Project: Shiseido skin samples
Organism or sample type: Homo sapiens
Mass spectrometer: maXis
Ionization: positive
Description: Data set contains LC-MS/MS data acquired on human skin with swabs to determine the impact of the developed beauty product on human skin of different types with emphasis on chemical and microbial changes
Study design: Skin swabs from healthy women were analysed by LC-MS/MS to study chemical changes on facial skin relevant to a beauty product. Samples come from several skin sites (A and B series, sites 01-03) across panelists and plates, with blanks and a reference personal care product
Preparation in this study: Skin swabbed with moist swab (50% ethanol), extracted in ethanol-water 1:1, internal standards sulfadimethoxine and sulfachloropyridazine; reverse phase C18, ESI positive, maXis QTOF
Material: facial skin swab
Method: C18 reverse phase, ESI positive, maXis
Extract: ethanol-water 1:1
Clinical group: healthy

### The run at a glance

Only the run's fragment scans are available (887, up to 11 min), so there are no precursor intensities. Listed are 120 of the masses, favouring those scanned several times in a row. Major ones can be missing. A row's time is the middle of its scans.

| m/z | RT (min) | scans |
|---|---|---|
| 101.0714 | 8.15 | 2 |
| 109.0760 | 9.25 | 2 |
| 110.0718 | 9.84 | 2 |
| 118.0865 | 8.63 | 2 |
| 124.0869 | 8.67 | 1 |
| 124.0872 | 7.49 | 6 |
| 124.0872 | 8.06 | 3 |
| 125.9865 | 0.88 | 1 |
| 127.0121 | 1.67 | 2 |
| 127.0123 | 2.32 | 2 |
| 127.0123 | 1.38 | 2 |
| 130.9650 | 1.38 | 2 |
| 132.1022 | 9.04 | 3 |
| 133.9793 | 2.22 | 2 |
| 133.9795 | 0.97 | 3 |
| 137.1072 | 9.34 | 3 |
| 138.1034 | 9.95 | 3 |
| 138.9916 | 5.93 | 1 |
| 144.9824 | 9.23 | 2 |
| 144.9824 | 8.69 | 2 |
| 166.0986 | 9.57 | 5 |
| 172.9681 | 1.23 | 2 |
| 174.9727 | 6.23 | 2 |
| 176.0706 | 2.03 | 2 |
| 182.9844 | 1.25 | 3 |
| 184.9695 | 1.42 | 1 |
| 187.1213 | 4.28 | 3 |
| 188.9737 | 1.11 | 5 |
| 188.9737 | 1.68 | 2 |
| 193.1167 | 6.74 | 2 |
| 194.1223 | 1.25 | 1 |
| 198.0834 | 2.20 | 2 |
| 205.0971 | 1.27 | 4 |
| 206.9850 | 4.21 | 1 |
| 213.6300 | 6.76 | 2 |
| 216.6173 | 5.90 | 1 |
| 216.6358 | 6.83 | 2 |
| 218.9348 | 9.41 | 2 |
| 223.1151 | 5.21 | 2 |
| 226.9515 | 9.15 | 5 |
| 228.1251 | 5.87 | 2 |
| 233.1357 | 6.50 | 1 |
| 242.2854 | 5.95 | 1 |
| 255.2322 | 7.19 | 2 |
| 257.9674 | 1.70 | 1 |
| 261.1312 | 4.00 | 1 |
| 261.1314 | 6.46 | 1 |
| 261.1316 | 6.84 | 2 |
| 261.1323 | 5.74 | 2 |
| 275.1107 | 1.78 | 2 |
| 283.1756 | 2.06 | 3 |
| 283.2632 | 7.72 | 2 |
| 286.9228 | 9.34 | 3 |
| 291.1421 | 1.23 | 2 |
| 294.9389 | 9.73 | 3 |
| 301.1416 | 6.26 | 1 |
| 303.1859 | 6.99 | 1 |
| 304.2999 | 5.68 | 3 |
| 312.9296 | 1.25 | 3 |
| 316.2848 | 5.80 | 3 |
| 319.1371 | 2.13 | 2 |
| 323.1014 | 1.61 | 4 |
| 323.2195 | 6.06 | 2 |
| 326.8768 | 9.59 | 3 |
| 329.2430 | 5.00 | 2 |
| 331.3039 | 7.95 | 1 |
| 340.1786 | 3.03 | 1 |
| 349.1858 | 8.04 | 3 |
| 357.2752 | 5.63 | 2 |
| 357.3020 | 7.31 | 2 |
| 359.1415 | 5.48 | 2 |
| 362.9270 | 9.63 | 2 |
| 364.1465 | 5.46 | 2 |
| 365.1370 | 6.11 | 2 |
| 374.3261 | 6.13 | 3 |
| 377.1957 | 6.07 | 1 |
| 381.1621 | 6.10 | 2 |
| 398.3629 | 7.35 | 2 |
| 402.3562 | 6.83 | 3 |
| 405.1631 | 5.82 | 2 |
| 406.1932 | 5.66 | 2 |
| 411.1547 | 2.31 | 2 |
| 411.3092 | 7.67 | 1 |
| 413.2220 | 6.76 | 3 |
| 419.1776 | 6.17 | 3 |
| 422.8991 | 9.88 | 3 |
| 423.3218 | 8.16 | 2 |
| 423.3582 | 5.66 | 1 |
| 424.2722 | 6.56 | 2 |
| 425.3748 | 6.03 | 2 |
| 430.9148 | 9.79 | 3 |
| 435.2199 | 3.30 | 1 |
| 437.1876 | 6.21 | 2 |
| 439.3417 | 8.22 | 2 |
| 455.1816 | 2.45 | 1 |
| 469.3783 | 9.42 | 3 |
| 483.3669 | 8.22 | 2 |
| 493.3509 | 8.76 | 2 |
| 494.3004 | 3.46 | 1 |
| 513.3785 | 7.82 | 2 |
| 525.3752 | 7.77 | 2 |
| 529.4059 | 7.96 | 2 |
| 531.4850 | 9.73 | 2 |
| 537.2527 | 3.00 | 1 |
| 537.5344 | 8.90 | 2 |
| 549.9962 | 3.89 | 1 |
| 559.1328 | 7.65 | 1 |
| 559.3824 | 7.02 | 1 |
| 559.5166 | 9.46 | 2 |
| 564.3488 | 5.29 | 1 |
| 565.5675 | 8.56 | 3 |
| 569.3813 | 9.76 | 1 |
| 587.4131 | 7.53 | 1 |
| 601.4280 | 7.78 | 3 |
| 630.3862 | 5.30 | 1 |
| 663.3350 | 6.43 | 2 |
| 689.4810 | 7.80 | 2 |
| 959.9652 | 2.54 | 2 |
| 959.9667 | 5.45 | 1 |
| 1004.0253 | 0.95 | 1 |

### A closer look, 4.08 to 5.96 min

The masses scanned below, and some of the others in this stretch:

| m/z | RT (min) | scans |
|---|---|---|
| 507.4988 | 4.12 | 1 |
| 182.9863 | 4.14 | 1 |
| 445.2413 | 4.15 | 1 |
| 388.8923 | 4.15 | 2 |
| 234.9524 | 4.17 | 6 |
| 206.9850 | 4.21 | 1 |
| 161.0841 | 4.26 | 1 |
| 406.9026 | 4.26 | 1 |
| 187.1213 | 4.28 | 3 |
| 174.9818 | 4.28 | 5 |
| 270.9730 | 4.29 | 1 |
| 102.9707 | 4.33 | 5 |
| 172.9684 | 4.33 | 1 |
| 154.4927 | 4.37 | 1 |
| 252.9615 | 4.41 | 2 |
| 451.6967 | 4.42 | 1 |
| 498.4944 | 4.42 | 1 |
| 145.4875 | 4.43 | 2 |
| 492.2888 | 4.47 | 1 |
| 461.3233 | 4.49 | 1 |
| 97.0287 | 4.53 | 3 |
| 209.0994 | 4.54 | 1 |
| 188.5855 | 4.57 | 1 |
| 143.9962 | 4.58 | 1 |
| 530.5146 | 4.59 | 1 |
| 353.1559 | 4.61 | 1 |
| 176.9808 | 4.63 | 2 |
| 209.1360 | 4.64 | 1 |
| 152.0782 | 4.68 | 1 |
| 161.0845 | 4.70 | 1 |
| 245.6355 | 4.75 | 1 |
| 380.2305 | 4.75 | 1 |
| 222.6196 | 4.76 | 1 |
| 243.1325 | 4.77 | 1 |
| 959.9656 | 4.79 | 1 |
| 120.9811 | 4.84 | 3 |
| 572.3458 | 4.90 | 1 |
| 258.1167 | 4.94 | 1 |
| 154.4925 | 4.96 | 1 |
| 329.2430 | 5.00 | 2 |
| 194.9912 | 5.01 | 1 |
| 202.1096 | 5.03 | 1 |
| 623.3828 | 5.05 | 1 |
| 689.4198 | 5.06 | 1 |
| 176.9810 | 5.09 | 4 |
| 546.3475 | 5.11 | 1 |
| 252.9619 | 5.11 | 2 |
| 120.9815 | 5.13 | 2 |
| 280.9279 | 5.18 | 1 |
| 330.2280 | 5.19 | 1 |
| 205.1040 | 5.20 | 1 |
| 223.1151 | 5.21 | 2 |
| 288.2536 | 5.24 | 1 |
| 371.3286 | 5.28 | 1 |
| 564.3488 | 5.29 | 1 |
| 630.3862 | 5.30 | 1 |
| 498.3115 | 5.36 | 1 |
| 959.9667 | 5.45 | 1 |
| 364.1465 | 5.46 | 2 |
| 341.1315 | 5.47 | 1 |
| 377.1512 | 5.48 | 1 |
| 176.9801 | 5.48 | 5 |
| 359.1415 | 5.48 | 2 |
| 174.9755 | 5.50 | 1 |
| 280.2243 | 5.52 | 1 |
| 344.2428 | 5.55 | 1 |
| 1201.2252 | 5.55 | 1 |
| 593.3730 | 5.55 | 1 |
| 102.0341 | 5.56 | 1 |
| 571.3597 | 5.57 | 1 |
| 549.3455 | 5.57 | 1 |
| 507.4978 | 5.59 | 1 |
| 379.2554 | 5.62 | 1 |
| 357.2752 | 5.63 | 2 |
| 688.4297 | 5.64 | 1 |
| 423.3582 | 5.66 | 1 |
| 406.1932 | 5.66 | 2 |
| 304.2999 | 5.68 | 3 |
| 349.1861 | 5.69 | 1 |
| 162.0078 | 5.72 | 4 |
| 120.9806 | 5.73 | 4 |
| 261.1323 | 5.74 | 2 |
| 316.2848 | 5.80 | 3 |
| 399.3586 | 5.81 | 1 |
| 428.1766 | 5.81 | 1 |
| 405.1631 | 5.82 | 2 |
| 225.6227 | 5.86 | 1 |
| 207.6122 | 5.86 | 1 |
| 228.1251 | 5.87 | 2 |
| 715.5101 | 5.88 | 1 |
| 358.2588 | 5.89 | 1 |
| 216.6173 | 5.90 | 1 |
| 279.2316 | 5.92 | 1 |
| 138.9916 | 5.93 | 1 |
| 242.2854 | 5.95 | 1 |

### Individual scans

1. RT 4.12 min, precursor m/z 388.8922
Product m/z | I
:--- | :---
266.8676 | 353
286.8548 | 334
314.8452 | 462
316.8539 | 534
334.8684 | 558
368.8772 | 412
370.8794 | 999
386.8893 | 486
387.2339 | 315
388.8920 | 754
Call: Precursor loses H2O to 370.8794.

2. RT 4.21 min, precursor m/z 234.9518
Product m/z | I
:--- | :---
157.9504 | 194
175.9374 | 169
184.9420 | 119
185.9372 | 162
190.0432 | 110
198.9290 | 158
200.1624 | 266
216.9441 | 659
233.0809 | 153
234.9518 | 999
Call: Reads as inorganic or metal-containing ion. This scan alone may not settle the call.

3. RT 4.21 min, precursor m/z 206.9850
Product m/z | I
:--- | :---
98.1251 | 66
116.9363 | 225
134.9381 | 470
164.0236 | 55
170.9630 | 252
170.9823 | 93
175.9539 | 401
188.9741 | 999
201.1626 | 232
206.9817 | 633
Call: Reads as inorganic or metal-containing ion. This scan alone may not settle the call.

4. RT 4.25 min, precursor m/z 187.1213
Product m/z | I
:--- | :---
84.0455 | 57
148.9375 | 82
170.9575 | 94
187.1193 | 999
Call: Tentative composition C10H16N2Na+. This ion alone may not settle the call.

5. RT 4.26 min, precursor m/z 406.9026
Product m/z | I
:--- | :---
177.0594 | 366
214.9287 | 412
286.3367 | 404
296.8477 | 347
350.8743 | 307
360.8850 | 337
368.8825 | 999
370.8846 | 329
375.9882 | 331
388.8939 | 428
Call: Precursor loses H2O to 388.8939, 2 H2O to 370.8846.

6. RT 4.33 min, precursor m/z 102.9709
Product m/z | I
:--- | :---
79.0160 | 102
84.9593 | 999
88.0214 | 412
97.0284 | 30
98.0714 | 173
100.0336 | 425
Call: Reads as inorganic or metal-containing ion. This scan alone may not settle the call.

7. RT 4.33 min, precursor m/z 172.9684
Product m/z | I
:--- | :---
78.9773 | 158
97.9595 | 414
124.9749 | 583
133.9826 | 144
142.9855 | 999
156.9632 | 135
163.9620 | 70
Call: Reads as inorganic or metal-containing ion. This scan alone may not settle the call.

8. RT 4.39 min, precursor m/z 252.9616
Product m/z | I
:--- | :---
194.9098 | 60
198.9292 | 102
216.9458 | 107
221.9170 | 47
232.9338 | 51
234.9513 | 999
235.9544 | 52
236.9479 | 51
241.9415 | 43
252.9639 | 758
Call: Reads as inorganic or metal-containing ion.

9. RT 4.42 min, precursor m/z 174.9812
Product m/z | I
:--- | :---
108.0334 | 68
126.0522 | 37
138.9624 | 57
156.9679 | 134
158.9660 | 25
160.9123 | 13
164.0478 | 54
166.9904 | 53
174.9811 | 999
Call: Reads as inorganic or metal-containing ion. This scan alone may not settle the call.

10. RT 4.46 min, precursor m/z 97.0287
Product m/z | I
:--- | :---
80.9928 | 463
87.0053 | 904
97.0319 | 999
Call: Tentative composition C5H5O2+. This scan alone may not settle the call.

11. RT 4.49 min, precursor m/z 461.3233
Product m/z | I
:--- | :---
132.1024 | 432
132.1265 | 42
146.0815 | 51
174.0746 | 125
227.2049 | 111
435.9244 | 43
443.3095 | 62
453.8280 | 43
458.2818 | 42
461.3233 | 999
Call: Precursor loses H2O to 443.3095. Ranked ion formulas (unconfirmed): C23H45N2O7+ 0.52. Top candidate: [M+H]+ of C23H44N2O7. If C23H45N2O7+: assigned product ions: 443.3095 C23H43N2O6+, 174.0746 C7H12NO4+, 146.0815 C6H12NO3+, 132.1024 C6H14NO2+.

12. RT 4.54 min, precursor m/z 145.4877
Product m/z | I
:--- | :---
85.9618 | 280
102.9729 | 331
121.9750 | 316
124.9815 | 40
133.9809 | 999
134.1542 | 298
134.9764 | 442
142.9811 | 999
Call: Reads as inorganic or metal-containing ion.

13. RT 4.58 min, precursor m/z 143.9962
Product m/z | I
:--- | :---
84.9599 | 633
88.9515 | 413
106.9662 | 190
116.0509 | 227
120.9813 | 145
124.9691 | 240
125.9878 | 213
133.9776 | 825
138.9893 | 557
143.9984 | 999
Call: Reads as inorganic or metal-containing ion.

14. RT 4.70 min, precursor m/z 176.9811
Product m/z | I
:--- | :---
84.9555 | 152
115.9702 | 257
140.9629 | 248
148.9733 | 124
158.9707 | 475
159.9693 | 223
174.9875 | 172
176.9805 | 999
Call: Reads as inorganic or metal-containing ion.

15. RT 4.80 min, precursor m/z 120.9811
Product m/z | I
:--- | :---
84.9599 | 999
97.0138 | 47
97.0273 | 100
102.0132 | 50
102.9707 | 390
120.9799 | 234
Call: Reads as inorganic or metal-containing ion. This scan alone may not settle the call.

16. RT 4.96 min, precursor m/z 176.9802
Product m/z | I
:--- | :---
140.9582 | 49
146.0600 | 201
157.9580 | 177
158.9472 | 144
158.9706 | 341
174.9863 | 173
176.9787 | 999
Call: Reads as inorganic or metal-containing ion.

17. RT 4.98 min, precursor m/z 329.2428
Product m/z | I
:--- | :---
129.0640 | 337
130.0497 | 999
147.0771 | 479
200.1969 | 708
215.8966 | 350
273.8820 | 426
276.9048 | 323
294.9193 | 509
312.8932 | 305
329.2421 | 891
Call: Tentative composition C17H33N2O4+. Some main peaks are unassigned, so the spectrum may be mixed.

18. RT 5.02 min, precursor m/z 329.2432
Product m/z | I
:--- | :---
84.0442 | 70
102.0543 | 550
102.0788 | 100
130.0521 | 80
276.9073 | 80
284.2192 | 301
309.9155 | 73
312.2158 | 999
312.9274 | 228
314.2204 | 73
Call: Likely 5-amino-2-(dodecanoylamino)-5-oxopentanoic acid, CCCCCCCCCCCC(=O)NC(CCC(N)=O)C(=O)O or a close isomer (C17H32N2O4, [M+H]+). This scan alone may not settle the call.
Assigned peaks: 84.0442 C4H6NO+; 102.0543 C4H8NO2+; 284.2192 C16H30NO3+ (loss of CH3NO); 312.2158 C17H30NO4+ (loss of NH3)

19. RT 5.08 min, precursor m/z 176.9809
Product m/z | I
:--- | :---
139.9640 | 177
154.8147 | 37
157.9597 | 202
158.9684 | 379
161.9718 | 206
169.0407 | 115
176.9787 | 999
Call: Reads as inorganic or metal-containing ion. This scan alone may not settle the call.

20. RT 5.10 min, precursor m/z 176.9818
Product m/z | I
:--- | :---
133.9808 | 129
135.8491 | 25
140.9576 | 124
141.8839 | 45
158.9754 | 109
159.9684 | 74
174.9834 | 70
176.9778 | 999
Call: Reads as inorganic or metal-containing ion. This scan alone may not settle the call.

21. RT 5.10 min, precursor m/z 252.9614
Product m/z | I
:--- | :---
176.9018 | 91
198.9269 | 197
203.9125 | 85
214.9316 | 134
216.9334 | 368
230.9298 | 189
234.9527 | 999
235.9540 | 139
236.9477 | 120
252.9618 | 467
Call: Reads as inorganic or metal-containing ion. This scan alone may not settle the call.

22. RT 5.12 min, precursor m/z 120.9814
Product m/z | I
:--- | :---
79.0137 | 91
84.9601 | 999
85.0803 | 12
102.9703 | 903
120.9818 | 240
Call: Reads as inorganic or metal-containing ion. This scan alone may not settle the call.

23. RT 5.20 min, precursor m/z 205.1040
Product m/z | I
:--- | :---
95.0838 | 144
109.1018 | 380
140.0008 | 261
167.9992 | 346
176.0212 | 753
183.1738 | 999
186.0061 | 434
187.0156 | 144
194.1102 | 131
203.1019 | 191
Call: Unassigned.

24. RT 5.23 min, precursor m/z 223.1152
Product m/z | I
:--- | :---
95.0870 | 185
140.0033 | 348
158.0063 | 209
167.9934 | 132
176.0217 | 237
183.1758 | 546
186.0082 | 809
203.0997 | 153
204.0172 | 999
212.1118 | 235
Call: No confident match or formula.

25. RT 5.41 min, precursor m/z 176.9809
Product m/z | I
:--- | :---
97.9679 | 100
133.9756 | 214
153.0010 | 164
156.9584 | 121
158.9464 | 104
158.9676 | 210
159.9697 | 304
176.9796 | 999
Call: Reads as inorganic or metal-containing ion. This scan alone may not settle the call.

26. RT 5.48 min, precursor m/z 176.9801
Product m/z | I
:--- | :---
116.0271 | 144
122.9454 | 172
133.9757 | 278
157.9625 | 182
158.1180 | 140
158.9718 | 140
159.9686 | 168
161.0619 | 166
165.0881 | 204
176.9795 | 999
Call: Tentative composition C6H2NaO5+. This ion alone may not settle the call.

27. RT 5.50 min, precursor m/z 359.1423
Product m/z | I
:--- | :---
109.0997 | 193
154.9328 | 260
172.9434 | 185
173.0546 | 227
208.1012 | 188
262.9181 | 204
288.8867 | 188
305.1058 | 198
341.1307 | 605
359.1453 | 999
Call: Precursor loses H2O to 341.1307.

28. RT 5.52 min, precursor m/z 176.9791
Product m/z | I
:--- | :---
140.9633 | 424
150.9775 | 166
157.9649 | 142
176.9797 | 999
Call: Tentative composition C6H2NaO5+. This ion alone may not settle the call.

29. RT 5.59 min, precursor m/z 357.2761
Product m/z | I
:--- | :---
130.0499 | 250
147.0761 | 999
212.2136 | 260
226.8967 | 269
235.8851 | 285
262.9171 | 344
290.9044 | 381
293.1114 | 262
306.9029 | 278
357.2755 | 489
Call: Tentative composition C19H37N2O4+. This scan alone may not settle the call. Some main peaks are unassigned, so the spectrum may be mixed.

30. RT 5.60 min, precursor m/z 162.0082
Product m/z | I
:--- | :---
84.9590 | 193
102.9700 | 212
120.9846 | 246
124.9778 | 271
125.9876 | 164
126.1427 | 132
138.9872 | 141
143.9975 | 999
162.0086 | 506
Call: Reads as inorganic or metal-containing ion.

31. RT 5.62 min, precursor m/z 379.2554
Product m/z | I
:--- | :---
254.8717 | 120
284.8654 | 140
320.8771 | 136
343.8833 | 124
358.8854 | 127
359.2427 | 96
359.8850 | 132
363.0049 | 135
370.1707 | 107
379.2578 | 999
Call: Tentative composition C19H36N2NaO4+. This ion alone may not settle the call.

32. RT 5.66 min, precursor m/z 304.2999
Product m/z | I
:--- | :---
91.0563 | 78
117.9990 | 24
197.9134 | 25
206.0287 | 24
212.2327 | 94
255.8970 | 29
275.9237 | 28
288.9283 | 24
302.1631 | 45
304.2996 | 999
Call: Tentative composition C21H38N+.

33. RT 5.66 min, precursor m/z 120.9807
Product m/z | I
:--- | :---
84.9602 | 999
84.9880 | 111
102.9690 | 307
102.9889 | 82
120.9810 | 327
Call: Reads as calcium adduct ion (CaCH5O4+). This scan alone may not settle the call.

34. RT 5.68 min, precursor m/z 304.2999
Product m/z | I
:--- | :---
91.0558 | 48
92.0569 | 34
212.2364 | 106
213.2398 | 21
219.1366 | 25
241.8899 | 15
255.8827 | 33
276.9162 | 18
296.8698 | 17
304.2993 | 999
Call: Composition C21H38N+; not identified further. This scan alone may not settle the call.

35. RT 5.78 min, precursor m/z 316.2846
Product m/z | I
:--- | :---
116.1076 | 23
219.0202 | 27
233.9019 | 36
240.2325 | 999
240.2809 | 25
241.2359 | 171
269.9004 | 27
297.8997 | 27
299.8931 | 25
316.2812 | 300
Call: Tentative composition C18H38NO3+. This scan alone may not settle the call.
Assigned peaks: 240.2325 C15H30NO+ (loss of C3H8O2); 316.2812 C18H38NO3+ precursor
Candidates for C18H37NO3 [M+H]+, with the chance of each: N,N-bis(2-hydroxyethyl)tetradecanamide, CCCCCCCCCCCCCC(=O)N(CCO)CCO 0.21; not listed 0.79

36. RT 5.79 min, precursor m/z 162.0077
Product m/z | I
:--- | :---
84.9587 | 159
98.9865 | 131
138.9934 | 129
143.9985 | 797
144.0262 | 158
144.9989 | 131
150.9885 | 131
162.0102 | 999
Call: Reads as inorganic or metal-containing ion. This scan alone may not settle the call.

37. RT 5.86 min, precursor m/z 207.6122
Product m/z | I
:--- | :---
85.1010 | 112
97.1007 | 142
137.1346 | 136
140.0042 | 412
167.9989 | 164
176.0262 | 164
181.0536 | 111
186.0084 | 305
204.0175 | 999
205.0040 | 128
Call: No annotation.

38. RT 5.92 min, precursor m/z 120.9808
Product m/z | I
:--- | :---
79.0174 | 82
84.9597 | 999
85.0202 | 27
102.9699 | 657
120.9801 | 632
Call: Reads as calcium adduct ion (CaCH5O4+). This scan alone may not settle the call.

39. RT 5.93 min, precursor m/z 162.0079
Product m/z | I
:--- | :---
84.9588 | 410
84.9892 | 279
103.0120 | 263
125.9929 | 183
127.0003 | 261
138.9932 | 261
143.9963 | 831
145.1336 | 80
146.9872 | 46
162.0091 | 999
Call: Reads as inorganic or metal-containing ion. This scan alone may not settle the call.

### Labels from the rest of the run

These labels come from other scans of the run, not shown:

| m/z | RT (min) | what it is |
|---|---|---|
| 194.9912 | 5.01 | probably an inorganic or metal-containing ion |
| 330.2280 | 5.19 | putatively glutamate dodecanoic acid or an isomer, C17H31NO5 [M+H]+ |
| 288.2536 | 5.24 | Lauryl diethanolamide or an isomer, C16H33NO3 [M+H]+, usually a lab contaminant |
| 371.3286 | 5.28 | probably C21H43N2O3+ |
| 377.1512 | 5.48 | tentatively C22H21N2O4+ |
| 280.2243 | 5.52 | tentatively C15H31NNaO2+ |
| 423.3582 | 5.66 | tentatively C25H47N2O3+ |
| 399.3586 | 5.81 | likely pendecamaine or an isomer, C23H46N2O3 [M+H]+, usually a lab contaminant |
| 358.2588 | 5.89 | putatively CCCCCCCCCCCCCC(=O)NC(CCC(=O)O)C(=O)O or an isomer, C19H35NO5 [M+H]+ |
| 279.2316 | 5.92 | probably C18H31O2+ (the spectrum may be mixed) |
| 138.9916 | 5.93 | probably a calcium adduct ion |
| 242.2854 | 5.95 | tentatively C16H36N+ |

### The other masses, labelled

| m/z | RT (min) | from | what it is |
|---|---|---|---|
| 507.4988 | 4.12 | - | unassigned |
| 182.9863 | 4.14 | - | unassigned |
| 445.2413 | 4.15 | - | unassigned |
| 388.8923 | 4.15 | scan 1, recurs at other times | unassigned (perhaps background, or a peak's tail) |
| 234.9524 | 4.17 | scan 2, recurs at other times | probably an inorganic or metal-containing ion (perhaps background, or a peak's tail) |
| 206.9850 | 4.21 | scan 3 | probably an inorganic or metal-containing ion |
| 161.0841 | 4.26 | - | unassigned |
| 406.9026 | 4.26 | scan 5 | unassigned |
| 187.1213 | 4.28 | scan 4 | tentatively C10H16N2Na+ |
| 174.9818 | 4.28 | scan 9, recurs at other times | probably an inorganic or metal-containing ion (perhaps background, or a peak's tail) |
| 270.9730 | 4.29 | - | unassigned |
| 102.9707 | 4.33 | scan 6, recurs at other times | probably an inorganic or metal-containing ion (perhaps background, or a peak's tail) |
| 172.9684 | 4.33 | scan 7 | probably an inorganic or metal-containing ion |
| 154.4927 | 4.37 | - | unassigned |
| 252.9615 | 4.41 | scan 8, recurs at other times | probably an inorganic or metal-containing ion (perhaps background, or a peak's tail) |
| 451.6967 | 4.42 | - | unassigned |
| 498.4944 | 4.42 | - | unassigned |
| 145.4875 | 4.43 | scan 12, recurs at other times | probably an inorganic or metal-containing ion (perhaps background, or a peak's tail) |
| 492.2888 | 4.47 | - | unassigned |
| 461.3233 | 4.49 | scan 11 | unassigned |
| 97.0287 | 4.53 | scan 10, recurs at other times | tentatively C5H5O2+ (perhaps background, or a peak's tail) |
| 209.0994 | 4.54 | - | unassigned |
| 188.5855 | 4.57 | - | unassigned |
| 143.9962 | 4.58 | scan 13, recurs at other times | probably an inorganic or metal-containing ion (perhaps background, or a peak's tail) |
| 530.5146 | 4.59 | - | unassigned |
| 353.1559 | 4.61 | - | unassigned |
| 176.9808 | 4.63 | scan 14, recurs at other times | probably an inorganic or metal-containing ion (perhaps background, or a peak's tail) |
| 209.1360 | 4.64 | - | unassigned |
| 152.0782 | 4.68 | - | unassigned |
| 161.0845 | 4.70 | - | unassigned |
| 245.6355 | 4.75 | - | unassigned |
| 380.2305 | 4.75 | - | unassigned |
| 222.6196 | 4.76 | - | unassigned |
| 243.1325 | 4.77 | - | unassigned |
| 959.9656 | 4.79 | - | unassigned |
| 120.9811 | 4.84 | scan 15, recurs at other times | probably an inorganic or metal-containing ion (perhaps background, or a peak's tail) |
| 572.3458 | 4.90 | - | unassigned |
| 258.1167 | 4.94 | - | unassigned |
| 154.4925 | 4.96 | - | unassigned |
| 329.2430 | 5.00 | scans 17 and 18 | likely 5-amino-2-(dodecanoylamino)-5-oxopentanoic acid or an isomer, C17H32N2O4 [M+H]+ |
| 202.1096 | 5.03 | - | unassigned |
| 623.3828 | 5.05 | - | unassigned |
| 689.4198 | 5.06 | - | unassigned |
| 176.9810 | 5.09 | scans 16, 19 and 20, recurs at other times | probably an inorganic or metal-containing ion (perhaps background, or a peak's tail) |
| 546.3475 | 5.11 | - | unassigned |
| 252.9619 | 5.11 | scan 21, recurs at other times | probably an inorganic or metal-containing ion (perhaps background, or a peak's tail) |
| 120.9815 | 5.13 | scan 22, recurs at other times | probably an inorganic or metal-containing ion (perhaps background, or a peak's tail) |
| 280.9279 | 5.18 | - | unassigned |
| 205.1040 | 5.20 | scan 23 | unassigned |
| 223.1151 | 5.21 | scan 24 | unassigned |
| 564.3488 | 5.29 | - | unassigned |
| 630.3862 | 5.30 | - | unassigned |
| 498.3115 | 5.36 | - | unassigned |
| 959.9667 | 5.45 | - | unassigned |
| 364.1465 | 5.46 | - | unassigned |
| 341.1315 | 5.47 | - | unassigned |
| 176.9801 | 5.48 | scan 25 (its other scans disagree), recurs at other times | probably an inorganic or metal-containing ion (perhaps background, or a peak's tail) |
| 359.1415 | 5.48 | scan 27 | unassigned |
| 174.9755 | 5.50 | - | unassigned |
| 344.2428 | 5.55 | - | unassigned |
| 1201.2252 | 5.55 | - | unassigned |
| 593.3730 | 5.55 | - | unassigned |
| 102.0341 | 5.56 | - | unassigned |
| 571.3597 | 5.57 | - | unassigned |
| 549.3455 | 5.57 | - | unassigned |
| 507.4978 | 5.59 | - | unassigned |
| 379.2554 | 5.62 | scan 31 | tentatively C19H36N2NaO4+ |
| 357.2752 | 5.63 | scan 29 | tentatively C19H37N2O4+ (the spectrum may be mixed) |
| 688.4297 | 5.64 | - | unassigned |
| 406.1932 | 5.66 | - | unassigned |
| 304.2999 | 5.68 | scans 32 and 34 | tentatively C21H38N+ |
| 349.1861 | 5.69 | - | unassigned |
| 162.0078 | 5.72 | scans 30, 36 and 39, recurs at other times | probably an inorganic or metal-containing ion (perhaps background, or a peak's tail) |
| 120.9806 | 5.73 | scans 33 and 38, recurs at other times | probably a calcium adduct ion (perhaps background, or a peak's tail) |
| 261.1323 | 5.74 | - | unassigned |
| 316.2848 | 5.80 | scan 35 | tentatively C18H38NO3+ |
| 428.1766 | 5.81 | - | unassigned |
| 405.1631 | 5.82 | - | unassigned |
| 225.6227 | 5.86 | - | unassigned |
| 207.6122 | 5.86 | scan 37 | unassigned |
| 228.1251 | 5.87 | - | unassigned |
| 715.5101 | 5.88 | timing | probably [2M+H]+ of the molecule that gives 358.2588 (putatively CCCCCCCCCCCCCC(=O)NC(CCC(=O)O)C(=O)O or an isomer) |
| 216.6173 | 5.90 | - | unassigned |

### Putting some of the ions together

- At 5.89 min, 2 masses probably come from one molecule, putatively CCCCCCCCCCCCCC(=O)NC(CCC(=O)O)C(=O)O or an isomer (C19H35NO5): 358.2588 [M+H]+ and 715.5101 [2M+H]+.